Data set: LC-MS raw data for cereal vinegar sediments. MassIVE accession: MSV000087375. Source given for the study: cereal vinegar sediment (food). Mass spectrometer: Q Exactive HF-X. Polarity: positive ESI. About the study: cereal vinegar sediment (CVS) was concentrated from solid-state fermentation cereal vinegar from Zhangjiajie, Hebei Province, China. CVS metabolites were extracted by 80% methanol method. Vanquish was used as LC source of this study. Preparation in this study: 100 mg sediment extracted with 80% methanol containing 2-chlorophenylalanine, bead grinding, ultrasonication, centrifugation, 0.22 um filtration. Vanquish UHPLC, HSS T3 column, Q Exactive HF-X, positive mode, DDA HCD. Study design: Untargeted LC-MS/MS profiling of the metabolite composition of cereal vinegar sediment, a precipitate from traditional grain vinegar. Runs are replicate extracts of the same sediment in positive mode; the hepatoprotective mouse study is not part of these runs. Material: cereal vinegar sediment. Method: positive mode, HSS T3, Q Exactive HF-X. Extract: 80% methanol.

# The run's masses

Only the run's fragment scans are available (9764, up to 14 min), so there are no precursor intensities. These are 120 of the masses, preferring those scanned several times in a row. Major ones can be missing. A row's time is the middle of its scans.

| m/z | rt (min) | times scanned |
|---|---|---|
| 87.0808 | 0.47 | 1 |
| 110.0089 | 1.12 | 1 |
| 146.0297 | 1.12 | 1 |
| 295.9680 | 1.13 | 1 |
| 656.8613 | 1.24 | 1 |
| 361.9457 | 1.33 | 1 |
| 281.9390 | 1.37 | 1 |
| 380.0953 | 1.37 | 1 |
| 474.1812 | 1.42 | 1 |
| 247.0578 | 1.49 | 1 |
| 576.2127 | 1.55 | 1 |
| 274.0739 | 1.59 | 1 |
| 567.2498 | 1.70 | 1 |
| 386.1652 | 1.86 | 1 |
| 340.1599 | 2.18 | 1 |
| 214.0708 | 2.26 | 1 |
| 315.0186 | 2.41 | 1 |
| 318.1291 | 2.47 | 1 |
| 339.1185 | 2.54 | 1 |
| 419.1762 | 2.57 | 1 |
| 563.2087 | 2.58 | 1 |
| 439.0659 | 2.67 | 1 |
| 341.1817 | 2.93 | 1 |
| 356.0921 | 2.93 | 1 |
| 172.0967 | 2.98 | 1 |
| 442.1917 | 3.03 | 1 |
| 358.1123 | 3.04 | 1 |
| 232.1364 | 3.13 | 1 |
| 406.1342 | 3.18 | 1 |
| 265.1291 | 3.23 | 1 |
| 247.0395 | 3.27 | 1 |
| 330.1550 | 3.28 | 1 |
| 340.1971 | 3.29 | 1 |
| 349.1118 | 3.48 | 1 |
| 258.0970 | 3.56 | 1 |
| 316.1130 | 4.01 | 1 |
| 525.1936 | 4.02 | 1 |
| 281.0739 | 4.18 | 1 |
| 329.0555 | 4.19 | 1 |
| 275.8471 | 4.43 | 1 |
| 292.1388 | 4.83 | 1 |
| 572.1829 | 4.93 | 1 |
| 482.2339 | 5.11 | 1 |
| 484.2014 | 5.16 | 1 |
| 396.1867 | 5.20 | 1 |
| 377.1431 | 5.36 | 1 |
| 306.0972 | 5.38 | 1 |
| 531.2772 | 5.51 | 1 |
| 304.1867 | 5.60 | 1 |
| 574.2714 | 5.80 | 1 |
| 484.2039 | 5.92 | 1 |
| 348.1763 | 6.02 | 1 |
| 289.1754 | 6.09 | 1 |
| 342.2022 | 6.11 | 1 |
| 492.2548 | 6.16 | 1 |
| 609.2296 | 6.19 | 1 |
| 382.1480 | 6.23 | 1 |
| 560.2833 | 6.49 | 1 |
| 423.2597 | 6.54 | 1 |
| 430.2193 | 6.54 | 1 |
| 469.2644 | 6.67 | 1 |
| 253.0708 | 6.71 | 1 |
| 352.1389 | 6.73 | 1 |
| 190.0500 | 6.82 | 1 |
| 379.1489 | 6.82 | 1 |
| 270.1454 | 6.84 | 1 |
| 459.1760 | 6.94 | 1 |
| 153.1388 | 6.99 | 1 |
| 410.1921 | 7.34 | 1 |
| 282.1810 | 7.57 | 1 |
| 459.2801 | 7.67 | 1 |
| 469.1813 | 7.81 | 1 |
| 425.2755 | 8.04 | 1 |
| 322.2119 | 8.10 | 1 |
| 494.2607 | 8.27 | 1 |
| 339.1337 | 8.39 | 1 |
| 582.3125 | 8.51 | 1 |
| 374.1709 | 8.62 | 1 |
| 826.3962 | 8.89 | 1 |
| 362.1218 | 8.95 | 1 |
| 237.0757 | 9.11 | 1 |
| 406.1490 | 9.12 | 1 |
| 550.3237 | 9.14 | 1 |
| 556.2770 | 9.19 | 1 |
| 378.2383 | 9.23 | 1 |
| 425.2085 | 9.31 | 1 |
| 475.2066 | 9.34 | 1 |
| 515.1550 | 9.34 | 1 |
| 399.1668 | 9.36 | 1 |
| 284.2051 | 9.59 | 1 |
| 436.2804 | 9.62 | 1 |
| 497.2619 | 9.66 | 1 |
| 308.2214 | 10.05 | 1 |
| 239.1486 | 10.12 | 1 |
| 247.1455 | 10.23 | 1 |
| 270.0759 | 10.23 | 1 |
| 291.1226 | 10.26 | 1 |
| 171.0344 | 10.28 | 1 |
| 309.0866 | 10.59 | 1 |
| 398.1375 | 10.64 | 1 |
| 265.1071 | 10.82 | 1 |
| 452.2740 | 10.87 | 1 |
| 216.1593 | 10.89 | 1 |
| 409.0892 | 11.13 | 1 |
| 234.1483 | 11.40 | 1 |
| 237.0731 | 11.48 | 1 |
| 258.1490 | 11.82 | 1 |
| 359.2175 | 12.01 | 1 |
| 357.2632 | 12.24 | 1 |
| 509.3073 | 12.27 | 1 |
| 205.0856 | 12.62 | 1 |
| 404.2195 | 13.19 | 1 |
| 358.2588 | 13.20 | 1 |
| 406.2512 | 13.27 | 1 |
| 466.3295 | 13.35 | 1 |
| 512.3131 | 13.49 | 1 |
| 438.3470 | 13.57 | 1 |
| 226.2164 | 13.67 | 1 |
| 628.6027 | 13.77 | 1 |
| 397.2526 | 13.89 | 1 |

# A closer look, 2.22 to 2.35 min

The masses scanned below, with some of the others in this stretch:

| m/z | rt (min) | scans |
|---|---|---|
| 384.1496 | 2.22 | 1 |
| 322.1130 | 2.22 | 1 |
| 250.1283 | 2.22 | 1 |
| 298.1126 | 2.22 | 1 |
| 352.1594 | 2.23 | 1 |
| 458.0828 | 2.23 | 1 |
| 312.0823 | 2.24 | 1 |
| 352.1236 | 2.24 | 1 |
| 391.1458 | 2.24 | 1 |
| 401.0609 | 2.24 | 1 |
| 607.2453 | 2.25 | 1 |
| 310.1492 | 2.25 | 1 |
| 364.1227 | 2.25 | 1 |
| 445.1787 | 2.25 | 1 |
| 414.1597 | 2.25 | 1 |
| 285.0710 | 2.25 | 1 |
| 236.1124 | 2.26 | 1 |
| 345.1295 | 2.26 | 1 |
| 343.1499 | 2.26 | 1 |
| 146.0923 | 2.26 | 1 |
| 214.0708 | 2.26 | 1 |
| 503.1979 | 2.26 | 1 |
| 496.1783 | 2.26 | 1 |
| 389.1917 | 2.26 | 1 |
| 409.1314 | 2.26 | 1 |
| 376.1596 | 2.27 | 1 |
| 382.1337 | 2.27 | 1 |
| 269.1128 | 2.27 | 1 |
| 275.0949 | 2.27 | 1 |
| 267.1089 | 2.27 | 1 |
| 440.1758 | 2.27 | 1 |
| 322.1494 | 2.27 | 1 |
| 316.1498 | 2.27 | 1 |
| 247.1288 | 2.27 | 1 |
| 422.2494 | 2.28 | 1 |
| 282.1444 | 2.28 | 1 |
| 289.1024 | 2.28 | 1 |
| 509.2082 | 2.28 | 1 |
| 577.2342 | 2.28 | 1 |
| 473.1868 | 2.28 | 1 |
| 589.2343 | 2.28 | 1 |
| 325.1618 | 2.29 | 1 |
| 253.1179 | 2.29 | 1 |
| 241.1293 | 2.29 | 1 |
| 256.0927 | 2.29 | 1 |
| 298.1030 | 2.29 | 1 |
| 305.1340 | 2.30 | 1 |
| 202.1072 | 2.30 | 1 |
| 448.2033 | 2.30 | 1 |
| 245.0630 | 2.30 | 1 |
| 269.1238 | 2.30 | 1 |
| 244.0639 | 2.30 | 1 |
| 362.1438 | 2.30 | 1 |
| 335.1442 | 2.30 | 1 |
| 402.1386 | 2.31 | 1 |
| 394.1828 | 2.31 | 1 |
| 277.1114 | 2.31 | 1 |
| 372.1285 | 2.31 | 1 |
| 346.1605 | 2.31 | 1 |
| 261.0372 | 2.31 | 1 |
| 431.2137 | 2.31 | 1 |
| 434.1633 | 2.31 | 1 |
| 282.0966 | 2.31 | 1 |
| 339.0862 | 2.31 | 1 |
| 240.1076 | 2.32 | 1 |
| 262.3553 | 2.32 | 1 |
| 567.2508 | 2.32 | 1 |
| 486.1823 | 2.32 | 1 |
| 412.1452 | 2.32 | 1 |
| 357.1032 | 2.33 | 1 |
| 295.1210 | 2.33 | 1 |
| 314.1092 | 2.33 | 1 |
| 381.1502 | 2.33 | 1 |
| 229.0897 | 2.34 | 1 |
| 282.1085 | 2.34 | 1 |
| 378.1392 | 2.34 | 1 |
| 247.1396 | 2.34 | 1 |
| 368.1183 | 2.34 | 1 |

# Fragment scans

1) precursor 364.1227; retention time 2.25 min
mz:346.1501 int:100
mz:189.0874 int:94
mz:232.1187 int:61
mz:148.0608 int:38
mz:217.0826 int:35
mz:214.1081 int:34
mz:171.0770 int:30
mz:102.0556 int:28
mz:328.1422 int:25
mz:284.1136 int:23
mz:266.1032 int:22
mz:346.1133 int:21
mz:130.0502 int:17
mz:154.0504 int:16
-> Losses from the precursor: H2O to 346.1133. Small ions: 171.0770 C7H11N2O3+, 154.0504 C7H8NO3+, 130.0502 C5H8NO3+, 102.0556 C4H8NO2+.

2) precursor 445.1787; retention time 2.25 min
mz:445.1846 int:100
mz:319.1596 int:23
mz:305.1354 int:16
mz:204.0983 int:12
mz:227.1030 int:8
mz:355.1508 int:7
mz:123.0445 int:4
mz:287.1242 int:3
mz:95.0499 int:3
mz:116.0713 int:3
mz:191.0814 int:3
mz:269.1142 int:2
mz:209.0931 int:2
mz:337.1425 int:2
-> Small ions: 123.0445 C7H7O2+, 116.0713 C5H10NO2+, 95.0499 C6H7O+.

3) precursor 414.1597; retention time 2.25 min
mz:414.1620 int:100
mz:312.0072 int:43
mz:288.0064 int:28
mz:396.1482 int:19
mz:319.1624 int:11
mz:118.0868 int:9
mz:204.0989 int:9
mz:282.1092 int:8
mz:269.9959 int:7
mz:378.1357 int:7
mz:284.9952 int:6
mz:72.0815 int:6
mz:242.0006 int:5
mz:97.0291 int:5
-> Small ions: 118.0868 C5H12NO2+, 97.0291 C5H5O2+, 72.0815 C4H10N+.

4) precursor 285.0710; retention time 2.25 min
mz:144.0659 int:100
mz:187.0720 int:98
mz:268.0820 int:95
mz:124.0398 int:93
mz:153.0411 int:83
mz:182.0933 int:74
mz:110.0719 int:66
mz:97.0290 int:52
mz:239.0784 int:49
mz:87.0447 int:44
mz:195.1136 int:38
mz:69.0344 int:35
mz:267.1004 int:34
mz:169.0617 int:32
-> Small ions: 169.0617 C7H9N2O3+, 144.0659 C6H10NO3+, 124.0398 C6H6NO2+, 110.0719 C5H8N3+, 97.0290 C5H5O2+, 87.0447 C4H7O2+, 69.0344 C4H5O+. Often a marker: 110.0719 (histidine immonium); isomers are possible.

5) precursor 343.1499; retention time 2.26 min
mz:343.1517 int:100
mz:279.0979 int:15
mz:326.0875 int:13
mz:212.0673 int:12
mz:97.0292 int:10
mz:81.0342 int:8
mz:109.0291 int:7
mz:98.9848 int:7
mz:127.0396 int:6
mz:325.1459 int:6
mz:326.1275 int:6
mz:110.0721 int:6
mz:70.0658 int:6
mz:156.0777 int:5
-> Small ions: 156.0777 C6H10N3O2+, 127.0396 C6H7O3+, 110.0721 C5H8N3+, 109.0291 C6H5O2+, 97.0292 C5H5O2+, 81.0342 C5H5O+, 70.0658 C4H8N+. Often a marker: 110.0721 (histidine immonium), 70.0658 (proline immonium); isomers are possible.

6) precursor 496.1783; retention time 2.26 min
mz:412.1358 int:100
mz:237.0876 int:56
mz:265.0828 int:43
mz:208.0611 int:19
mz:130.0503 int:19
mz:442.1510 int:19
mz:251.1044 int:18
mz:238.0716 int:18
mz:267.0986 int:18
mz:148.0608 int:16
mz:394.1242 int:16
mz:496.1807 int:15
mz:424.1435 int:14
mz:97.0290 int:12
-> Small ions: 130.0503 C5H8NO3+, 97.0290 C5H5O2+.

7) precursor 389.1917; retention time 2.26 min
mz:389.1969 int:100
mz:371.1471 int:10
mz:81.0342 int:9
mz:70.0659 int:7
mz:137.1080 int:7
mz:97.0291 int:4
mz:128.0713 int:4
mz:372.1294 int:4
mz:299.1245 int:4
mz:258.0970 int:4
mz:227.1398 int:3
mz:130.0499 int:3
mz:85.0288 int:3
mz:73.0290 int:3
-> Losses from the precursor: C6H10O5 to 227.1398. Small ions: 137.1080 C8H13N2+, 128.0713 C6H10NO2+, 97.0291 C5H5O2+, 85.0288 C4H5O2+, 81.0342 C5H5O+, 73.0290 C3H5O2+, 70.0659 C4H8N+. Often a marker: 70.0659 (proline immonium); isomers are possible.

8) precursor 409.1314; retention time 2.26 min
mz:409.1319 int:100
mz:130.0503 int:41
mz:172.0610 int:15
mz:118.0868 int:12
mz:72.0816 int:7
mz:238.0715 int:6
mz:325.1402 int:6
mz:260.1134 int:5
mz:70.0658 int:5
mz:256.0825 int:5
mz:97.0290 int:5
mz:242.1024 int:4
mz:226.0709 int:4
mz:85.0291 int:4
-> Small ions: 130.0503 C5H8NO3+, 118.0868 C5H12NO2+, 97.0290 C5H5O2+, 85.0291 C4H5O2+, 72.0816 C4H10N+, 70.0658 C4H8N+.

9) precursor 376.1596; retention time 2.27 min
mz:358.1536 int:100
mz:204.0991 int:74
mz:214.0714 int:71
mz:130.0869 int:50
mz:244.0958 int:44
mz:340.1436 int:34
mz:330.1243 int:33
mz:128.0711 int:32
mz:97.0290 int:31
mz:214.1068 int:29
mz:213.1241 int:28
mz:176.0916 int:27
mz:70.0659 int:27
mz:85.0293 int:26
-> Small ions: 130.0869 C6H12NO2+, 128.0711 C6H10NO2+, 97.0290 C5H5O2+, 85.0293 C4H5O2+, 70.0659 C4H8N+. Often a marker: 70.0659 (proline immonium); isomers are possible.

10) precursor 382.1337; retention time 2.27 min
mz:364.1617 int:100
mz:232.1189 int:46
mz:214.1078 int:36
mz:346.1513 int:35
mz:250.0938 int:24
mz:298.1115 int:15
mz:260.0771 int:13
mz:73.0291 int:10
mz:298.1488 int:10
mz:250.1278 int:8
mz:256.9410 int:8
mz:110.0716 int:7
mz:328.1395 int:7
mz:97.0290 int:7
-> Losses from the precursor: C5H8O4 to 250.0938. Small ions: 110.0716 C5H8N3+, 97.0290 C5H5O2+, 73.0291 C3H5O2+.

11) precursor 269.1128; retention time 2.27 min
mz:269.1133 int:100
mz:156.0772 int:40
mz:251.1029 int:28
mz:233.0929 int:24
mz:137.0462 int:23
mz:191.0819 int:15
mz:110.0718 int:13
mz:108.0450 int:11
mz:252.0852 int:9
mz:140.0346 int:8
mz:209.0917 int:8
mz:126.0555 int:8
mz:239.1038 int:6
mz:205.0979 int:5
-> Tentative composition C12H17N2O5+. This spectrum alone may not be enough to confirm it.
Annotated peaks: 108.0450 C6H6NO+ | 126.0555 C6H8NO2+ | 140.0346 C6H6NO3+ | 191.0819 C10H11N2O2+ (loss of C2H6O3) | 205.0979 C11H13N2O2+ (loss of CH2O2 + H2O) | 233.0929 C12H13N2O3+ (loss of 2 H2O) | 239.1038 C11H15N2O4+ (loss of CH2O) | 251.1029 C12H15N2O4+ (loss of H2O) | 269.1133 precursor

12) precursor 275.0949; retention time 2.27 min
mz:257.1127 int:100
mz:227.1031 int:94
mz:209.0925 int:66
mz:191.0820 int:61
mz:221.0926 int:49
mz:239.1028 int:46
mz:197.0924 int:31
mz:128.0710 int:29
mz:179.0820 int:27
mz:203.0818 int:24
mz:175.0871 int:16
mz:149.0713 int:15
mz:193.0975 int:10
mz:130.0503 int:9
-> No annotation.

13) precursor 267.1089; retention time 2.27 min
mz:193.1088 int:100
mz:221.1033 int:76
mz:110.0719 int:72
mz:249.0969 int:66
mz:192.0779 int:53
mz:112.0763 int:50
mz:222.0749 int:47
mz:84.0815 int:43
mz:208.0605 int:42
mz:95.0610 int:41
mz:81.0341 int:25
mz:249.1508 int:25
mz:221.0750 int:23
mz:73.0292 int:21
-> Losses from the precursor: C2H2O3 to 193.1088, C2H5NO2 to 192.0779. Small ions: 112.0763 C6H10NO+, 110.0719 C5H8N3+, 95.0610 C5H7N2+, 84.0815 C5H10N+, 73.0292 C3H5O2+. Often a marker: 110.0719 (histidine immonium), 84.0815 (lysine or pipecolate immonium); isomers are possible.

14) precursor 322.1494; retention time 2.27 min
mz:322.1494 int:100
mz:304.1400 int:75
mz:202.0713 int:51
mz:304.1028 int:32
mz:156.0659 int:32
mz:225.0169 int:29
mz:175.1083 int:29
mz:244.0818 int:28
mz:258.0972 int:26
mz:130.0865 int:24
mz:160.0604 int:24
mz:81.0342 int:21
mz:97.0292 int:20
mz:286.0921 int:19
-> Likely formula C13H23NO8 ([M+H]+, ion C13H24NO8+).
Annotated peaks: 81.0342 C5H5O+ | 97.0292 C5H5O2+ | 130.0865 C6H12NO2+ | 156.0659 C7H10NO3+ | 160.0604 C6H10NO4+ | 202.0713 C8H12NO5+ | 244.0818 C10H14NO6+ | 304.1400 C13H22NO7+ (loss of H2O) | 322.1494 precursor

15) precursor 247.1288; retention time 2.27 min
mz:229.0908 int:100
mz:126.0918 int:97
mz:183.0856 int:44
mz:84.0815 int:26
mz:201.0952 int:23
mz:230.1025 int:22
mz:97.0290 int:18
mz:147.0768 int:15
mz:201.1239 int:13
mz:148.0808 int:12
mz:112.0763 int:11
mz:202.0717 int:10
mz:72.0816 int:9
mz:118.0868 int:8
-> Likely formula C10H18N2O5 ([M+H]+, ion C10H19N2O5+). Likely class: Carboxylic acids and derivatives.
Annotated peaks: 72.0816 C4H10N+ | 84.0815 C5H10N+ | 97.0290 C5H5O2+ | 112.0763 C6H10NO+ | 118.0868 C5H12NO2+ | 126.0918 C7H12NO+ | 147.0768 C5H11N2O3+ | 201.1239 C9H17N2O3+ (loss of CH2O2) | 202.0717 C8H12NO5+ (loss of C2H7N) | 230.1025 C10H16NO5+ (loss of NH3)

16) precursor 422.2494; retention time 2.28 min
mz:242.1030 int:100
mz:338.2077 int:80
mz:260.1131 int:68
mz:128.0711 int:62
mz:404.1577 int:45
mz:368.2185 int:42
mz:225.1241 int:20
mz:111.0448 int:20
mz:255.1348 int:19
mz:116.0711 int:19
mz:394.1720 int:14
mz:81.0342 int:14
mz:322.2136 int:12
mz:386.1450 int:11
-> Losses from the precursor: 3 H2O to 368.2185. Small ions: 128.0711 C6H10NO2+, 116.0711 C5H10NO2+, 111.0448 C6H7O2+, 81.0342 C5H5O+.

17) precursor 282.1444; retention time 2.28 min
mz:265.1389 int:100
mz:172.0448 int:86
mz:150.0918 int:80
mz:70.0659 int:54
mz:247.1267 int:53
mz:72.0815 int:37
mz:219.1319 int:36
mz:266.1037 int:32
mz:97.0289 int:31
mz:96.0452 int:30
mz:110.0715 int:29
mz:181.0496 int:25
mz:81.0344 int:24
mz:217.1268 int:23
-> Small ions: 150.0918 C9H12NO+, 110.0715 C5H8N3+, 97.0289 C5H5O2+, 96.0452 C5H6NO+, 81.0344 C5H5O+, 72.0815 C4H10N+, 70.0659 C4H8N+. Often a marker: 110.0715 (histidine immonium), 70.0659 (proline immonium); isomers are possible.

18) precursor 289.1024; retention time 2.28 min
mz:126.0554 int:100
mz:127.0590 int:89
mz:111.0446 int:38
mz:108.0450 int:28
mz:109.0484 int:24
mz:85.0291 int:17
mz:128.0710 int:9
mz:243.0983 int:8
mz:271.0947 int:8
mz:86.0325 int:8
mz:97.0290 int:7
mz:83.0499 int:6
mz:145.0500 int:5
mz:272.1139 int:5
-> Tentative composition C11H17N2O7+. This ion alone may not settle the call.
Annotated peaks: 83.0499 C5H7O+ | 85.0291 C4H5O2+ | 97.0290 C5H5O2+ | 108.0450 C6H6NO+ | 111.0446 C6H7O2+ | 126.0554 C6H8NO2+ | 128.0710 C6H10NO2+ | 145.0500 C6H9O4+ | 243.0983 C10H15N2O5+ (loss of CH2O2) | 271.0947 C11H15N2O6+ (loss of H2O)

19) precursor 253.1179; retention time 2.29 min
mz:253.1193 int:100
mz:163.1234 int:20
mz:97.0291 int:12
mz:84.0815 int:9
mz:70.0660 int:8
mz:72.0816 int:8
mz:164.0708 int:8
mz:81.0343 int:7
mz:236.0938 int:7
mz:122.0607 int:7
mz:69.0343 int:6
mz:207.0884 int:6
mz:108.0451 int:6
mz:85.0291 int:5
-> Level 4: C12H17N2O4+.
Annotated peaks: 69.0343 C4H5O+ | 70.0660 C4H8N+ | 72.0816 C4H10N+ | 81.0343 C5H5O+ | 84.0815 C5H10N+ | 85.0291 C4H5O2+ | 97.0291 C5H5O2+ | 108.0451 C6H6NO+ | 122.0607 C7H8NO+ | 163.1234 C10H15N2+ (loss of C2H2O4) | 164.0708 C9H10NO2+ (loss of C3H7NO2) | 236.0938 C12H14NO4+ (loss of NH3) | 253.1193 precursor

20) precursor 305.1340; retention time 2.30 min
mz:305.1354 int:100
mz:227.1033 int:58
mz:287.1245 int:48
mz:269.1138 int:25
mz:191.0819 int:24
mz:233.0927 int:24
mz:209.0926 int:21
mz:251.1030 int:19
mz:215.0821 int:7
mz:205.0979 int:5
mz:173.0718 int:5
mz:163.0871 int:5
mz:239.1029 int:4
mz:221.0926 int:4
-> The ion is C12H21N2O7+. Likely class: Diazines.
Annotated peaks: 163.0871 C9H11N2O+ | 173.0718 C10H9N2O+ | 191.0819 C10H11N2O2+ | 205.0979 C11H13N2O2+ | 209.0926 C10H13N2O3+ | 215.0821 C12H11N2O2+ | 221.0926 C11H13N2O3+ | 227.1033 C10H15N2O4+ (loss of C2H6O3) | 233.0927 C12H13N2O3+ | 239.1029 C11H15N2O4+ | 251.1030 C12H15N2O4+ (loss of 3 H2O) | 269.1138 C12H17N2O5+ (loss of 2 H2O) | 287.1245 C12H19N2O6+ (loss of H2O) | 305.1354 precursor

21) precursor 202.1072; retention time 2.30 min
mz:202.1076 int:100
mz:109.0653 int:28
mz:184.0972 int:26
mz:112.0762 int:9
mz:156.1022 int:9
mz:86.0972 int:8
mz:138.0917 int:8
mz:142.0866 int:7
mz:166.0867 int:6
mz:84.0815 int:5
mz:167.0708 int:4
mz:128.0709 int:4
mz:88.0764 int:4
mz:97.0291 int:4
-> The ion is C9H16NO4+.
Annotated peaks: 84.0815 C5H10N+ | 86.0972 C5H12N+ | 88.0764 C4H10NO+ | 97.0291 C5H5O2+ | 109.0653 C7H9O+ (loss of C2H7NO3) | 112.0762 C6H10NO+ (loss of C3H6O3) | 128.0709 C6H10NO2+ (loss of C3H6O2) | 138.0917 C8H12NO+ (loss of CH2O2 + H2O) | 142.0866 C7H12NO2+ (loss of C2H4O2) | 156.1022 C8H14NO2+ (loss of CH2O2) | 166.0867 C9H12NO2+ (loss of 2 H2O) | 167.0708 C9H11O3+ (loss of H2O + NH3) | 184.0972 C9H14NO3+ (loss of H2O) | 202.1076 precursor

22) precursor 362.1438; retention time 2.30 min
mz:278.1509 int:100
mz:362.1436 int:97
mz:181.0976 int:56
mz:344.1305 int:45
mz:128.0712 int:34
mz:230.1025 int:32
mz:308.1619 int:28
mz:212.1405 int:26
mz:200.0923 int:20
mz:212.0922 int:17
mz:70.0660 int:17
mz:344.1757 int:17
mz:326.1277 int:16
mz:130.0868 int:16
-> Losses from the precursor: C5H8O4 to 230.1025, C6H10O5 to 200.0923. Small ions: 130.0868 C6H12NO2+, 128.0712 C6H10NO2+, 70.0660 C4H8N+. Often a marker: 70.0660 (proline immonium); isomers are possible.

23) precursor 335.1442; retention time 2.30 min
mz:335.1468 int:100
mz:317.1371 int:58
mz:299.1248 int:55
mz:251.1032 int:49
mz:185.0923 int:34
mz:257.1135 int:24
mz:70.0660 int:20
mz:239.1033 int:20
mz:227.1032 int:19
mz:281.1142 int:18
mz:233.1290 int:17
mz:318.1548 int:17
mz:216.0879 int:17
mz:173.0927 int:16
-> Tentative composition C13H23N2O8+.
Annotated peaks: 70.0660 C4H8N+ | 173.0927 C7H13N2O3+ | 185.0923 C8H13N2O3+ | 216.0879 C9H14NO5+ | 227.1032 C10H15N2O4+ | 239.1033 C11H15N2O4+ | 251.1032 C12H15N2O4+ | 257.1135 C11H17N2O5+ (loss of C2H6O3) | 281.1142 C13H17N2O5+ (loss of 3 H2O) | 299.1248 C13H19N2O6+ (loss of 2 H2O) | 335.1468 precursor

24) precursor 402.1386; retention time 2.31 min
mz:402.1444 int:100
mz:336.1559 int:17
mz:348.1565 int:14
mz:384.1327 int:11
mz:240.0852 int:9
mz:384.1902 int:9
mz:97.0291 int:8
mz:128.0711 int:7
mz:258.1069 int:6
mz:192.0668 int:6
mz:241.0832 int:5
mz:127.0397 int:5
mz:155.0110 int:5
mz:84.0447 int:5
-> Small ions: 128.0711 C6H10NO2+, 127.0397 C6H7O3+, 97.0291 C5H5O2+, 84.0447 C4H6NO+. Often a marker: 84.0447 (glutamate or glutamine fragment); isomers are possible.

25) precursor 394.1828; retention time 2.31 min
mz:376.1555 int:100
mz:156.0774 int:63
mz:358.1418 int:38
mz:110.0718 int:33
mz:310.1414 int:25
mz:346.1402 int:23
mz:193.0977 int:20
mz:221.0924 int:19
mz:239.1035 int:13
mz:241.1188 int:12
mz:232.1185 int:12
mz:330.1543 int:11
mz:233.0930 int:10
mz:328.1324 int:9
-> Small ions: 156.0774 C6H10N3O2+, 110.0718 C5H8N3+. Often a marker: 110.0718 (histidine immonium); isomers are possible.

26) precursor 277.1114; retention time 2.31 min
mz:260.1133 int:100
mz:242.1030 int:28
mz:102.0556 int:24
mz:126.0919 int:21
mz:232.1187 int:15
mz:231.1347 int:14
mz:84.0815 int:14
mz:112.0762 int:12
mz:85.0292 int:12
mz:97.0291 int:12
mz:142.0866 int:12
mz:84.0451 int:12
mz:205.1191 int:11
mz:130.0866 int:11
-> Small ions: 112.0762 C6H10NO+, 97.0291 C5H5O2+, 85.0292 C4H5O2+, 84.0815 C5H10N+, 84.0451 C4H6NO+.

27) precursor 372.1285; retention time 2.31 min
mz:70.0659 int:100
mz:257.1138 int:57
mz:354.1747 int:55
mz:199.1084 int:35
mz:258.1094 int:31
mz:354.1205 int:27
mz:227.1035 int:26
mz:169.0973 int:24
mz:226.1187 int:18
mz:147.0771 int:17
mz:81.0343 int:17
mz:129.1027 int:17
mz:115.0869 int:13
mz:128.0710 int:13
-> Losses from the precursor: H2O to 354.1205. Small ions: 147.0771 C5H11N2O3+, 129.1027 C6H13N2O+, 128.0710 C6H10NO2+, 115.0869 C5H11N2O+, 81.0343 C5H5O+, 70.0659 C4H8N+. Often a marker: 70.0659 (proline immonium); isomers are possible.

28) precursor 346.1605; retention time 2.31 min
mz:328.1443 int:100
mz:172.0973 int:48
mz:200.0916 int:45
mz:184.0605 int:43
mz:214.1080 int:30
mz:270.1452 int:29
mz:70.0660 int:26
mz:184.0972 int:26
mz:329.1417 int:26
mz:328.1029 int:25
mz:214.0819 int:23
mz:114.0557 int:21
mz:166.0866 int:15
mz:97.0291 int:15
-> Small ions: 172.0973 C8H14NO3+, 114.0557 C5H8NO2+, 97.0291 C5H5O2+, 70.0660 C4H8N+. Often a marker: 70.0660 (proline immonium); isomers are possible.

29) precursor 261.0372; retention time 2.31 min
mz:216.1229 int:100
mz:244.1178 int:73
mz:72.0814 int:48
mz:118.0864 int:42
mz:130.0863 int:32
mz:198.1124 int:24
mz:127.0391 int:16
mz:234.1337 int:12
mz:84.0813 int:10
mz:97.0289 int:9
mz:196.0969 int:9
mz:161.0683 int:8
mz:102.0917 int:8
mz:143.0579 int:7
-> The ion is C8H14KO7+. This ion alone may not settle the call. Much of the strong signal is not assigned to this ion.

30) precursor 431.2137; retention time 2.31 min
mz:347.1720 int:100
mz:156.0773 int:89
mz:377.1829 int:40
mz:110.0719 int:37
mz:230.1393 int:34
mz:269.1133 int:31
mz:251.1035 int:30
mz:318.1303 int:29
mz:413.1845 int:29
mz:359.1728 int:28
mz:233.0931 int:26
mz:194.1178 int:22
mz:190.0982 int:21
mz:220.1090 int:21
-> Likely formula C18H30N4O8 ([M+H]+, ion C18H31N4O8+).
Annotated peaks: 110.0719 C5H8N3+ | 156.0773 C6H10N3O2+ | 190.0982 C10H12N3O+ | 194.1178 C11H16NO2+ | 220.1090 C11H14N3O2+ | 230.1393 C11H20NO4+ | 233.0931 C12H13N2O3+ | 251.1035 C12H15N2O4+ | 318.1303 C12H20N3O7+ | 377.1829 C18H25N4O5+ (loss of 3 H2O)
Possible structures for C18H30N4O8 [M+H]+ (probability): CC(C)CC(NCC(=O)C(O)C(O)C(O)CO)C(=O)NC(Cc1cnc[nH]1)C(=O)O (in silico) 6% | CCC(C)C(NCC(=O)C(O)C(O)C(O)CO)C(=O)NC(Cc1cnc[nH]1)C(=O)O (in silico) 4% | not listed 90%

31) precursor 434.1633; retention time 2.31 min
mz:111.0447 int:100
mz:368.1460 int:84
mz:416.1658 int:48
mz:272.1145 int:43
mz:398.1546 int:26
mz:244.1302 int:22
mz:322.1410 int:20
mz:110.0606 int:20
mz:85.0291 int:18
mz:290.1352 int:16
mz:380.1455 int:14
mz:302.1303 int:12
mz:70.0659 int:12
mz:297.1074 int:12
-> Small ions: 111.0447 C6H7O2+, 110.0606 C6H8NO+, 85.0291 C4H5O2+, 70.0659 C4H8N+.

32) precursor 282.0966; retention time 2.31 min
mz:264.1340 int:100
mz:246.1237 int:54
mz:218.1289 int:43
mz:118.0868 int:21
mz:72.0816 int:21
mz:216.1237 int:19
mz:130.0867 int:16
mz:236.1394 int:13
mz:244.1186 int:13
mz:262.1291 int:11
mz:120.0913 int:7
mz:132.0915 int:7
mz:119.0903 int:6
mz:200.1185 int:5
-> Small ions: 130.0867 C6H12NO2+, 118.0868 C5H12NO2+, 72.0816 C4H10N+.

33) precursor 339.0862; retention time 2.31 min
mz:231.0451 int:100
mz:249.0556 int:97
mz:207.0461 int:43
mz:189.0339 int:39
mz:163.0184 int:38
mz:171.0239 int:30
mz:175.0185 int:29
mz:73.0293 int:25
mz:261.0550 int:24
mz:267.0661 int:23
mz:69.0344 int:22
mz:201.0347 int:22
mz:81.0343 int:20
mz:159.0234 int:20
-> Losses from the precursor: C5H8O4 to 207.0461, C6H12O6 to 159.0234. Small ions: 81.0343 C5H5O+, 73.0293 C3H5O2+, 69.0344 C4H5O+.

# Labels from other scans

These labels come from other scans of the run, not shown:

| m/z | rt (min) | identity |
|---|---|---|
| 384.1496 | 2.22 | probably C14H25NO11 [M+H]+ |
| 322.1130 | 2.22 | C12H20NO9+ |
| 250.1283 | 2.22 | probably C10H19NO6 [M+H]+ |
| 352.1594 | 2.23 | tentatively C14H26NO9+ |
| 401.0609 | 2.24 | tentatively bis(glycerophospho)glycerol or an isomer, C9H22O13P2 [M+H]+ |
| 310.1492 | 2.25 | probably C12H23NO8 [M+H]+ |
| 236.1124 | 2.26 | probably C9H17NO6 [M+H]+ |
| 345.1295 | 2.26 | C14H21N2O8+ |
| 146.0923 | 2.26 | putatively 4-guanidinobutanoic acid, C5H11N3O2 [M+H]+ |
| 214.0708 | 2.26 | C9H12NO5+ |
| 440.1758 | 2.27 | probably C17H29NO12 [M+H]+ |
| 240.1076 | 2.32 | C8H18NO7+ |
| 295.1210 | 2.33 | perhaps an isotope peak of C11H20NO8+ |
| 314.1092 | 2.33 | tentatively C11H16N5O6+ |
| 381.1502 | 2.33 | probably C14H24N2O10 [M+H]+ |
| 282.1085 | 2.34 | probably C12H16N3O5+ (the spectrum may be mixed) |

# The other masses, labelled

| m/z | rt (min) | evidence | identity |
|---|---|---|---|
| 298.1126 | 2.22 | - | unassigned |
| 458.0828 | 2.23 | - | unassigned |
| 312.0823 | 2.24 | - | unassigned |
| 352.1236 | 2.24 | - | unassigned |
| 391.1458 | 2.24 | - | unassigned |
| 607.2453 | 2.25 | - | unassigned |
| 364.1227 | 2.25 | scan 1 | unassigned |
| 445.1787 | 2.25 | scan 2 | unassigned |
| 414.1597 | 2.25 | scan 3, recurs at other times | unassigned (perhaps background, or a peak's tail) |
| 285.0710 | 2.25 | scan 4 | unassigned |
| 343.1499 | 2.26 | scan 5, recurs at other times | unassigned (perhaps background, or a peak's tail) |
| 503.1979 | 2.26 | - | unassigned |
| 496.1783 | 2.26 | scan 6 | unassigned |
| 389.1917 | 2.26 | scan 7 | unassigned |
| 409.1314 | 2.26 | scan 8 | unassigned |
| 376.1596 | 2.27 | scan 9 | unassigned |
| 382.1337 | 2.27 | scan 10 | unassigned |
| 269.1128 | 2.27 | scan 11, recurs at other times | tentatively C12H17N2O5+ (perhaps background, or a peak's tail) |
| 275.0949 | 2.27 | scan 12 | unassigned |
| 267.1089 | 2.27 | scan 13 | unassigned |
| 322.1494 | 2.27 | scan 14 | probably C13H23NO8 [M+H]+ |
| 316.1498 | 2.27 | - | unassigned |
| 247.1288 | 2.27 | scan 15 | probably C10H18N2O5 [M+H]+ |
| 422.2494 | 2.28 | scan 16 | unassigned |
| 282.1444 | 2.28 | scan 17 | unassigned |
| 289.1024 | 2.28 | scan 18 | tentatively C11H17N2O7+ |
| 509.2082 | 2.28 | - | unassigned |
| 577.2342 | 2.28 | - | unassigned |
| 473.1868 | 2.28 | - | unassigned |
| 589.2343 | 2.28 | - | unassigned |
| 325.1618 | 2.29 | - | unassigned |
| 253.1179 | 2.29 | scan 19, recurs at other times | C12H17N2O4+ (perhaps background, or a peak's tail) |
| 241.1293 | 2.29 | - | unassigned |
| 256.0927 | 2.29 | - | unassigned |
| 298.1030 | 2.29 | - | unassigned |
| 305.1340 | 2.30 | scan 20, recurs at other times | C12H21N2O7+ (perhaps background, or a peak's tail) |
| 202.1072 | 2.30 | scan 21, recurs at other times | C9H16NO4+ (perhaps background, or a peak's tail) |
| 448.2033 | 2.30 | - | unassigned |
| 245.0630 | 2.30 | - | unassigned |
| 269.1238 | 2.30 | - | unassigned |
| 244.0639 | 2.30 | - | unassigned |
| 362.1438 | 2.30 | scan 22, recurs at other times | unassigned (perhaps background, or a peak's tail) |
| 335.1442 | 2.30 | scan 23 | tentatively C13H23N2O8+ |
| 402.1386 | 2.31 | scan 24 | unassigned |
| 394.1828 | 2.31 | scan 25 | unassigned |
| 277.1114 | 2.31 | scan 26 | unassigned |
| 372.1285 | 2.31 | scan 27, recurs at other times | unassigned (perhaps background, or a peak's tail) |
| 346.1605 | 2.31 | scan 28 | unassigned |
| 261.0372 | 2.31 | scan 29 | probably C8H14KO7+ (the spectrum may be mixed) |
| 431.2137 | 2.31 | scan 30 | probably C18H30N4O8 [M+H]+ |
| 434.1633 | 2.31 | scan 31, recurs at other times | unassigned (perhaps background, or a peak's tail) |
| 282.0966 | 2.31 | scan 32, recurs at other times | unassigned (perhaps background, or a peak's tail) |
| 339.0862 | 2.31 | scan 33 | unassigned |
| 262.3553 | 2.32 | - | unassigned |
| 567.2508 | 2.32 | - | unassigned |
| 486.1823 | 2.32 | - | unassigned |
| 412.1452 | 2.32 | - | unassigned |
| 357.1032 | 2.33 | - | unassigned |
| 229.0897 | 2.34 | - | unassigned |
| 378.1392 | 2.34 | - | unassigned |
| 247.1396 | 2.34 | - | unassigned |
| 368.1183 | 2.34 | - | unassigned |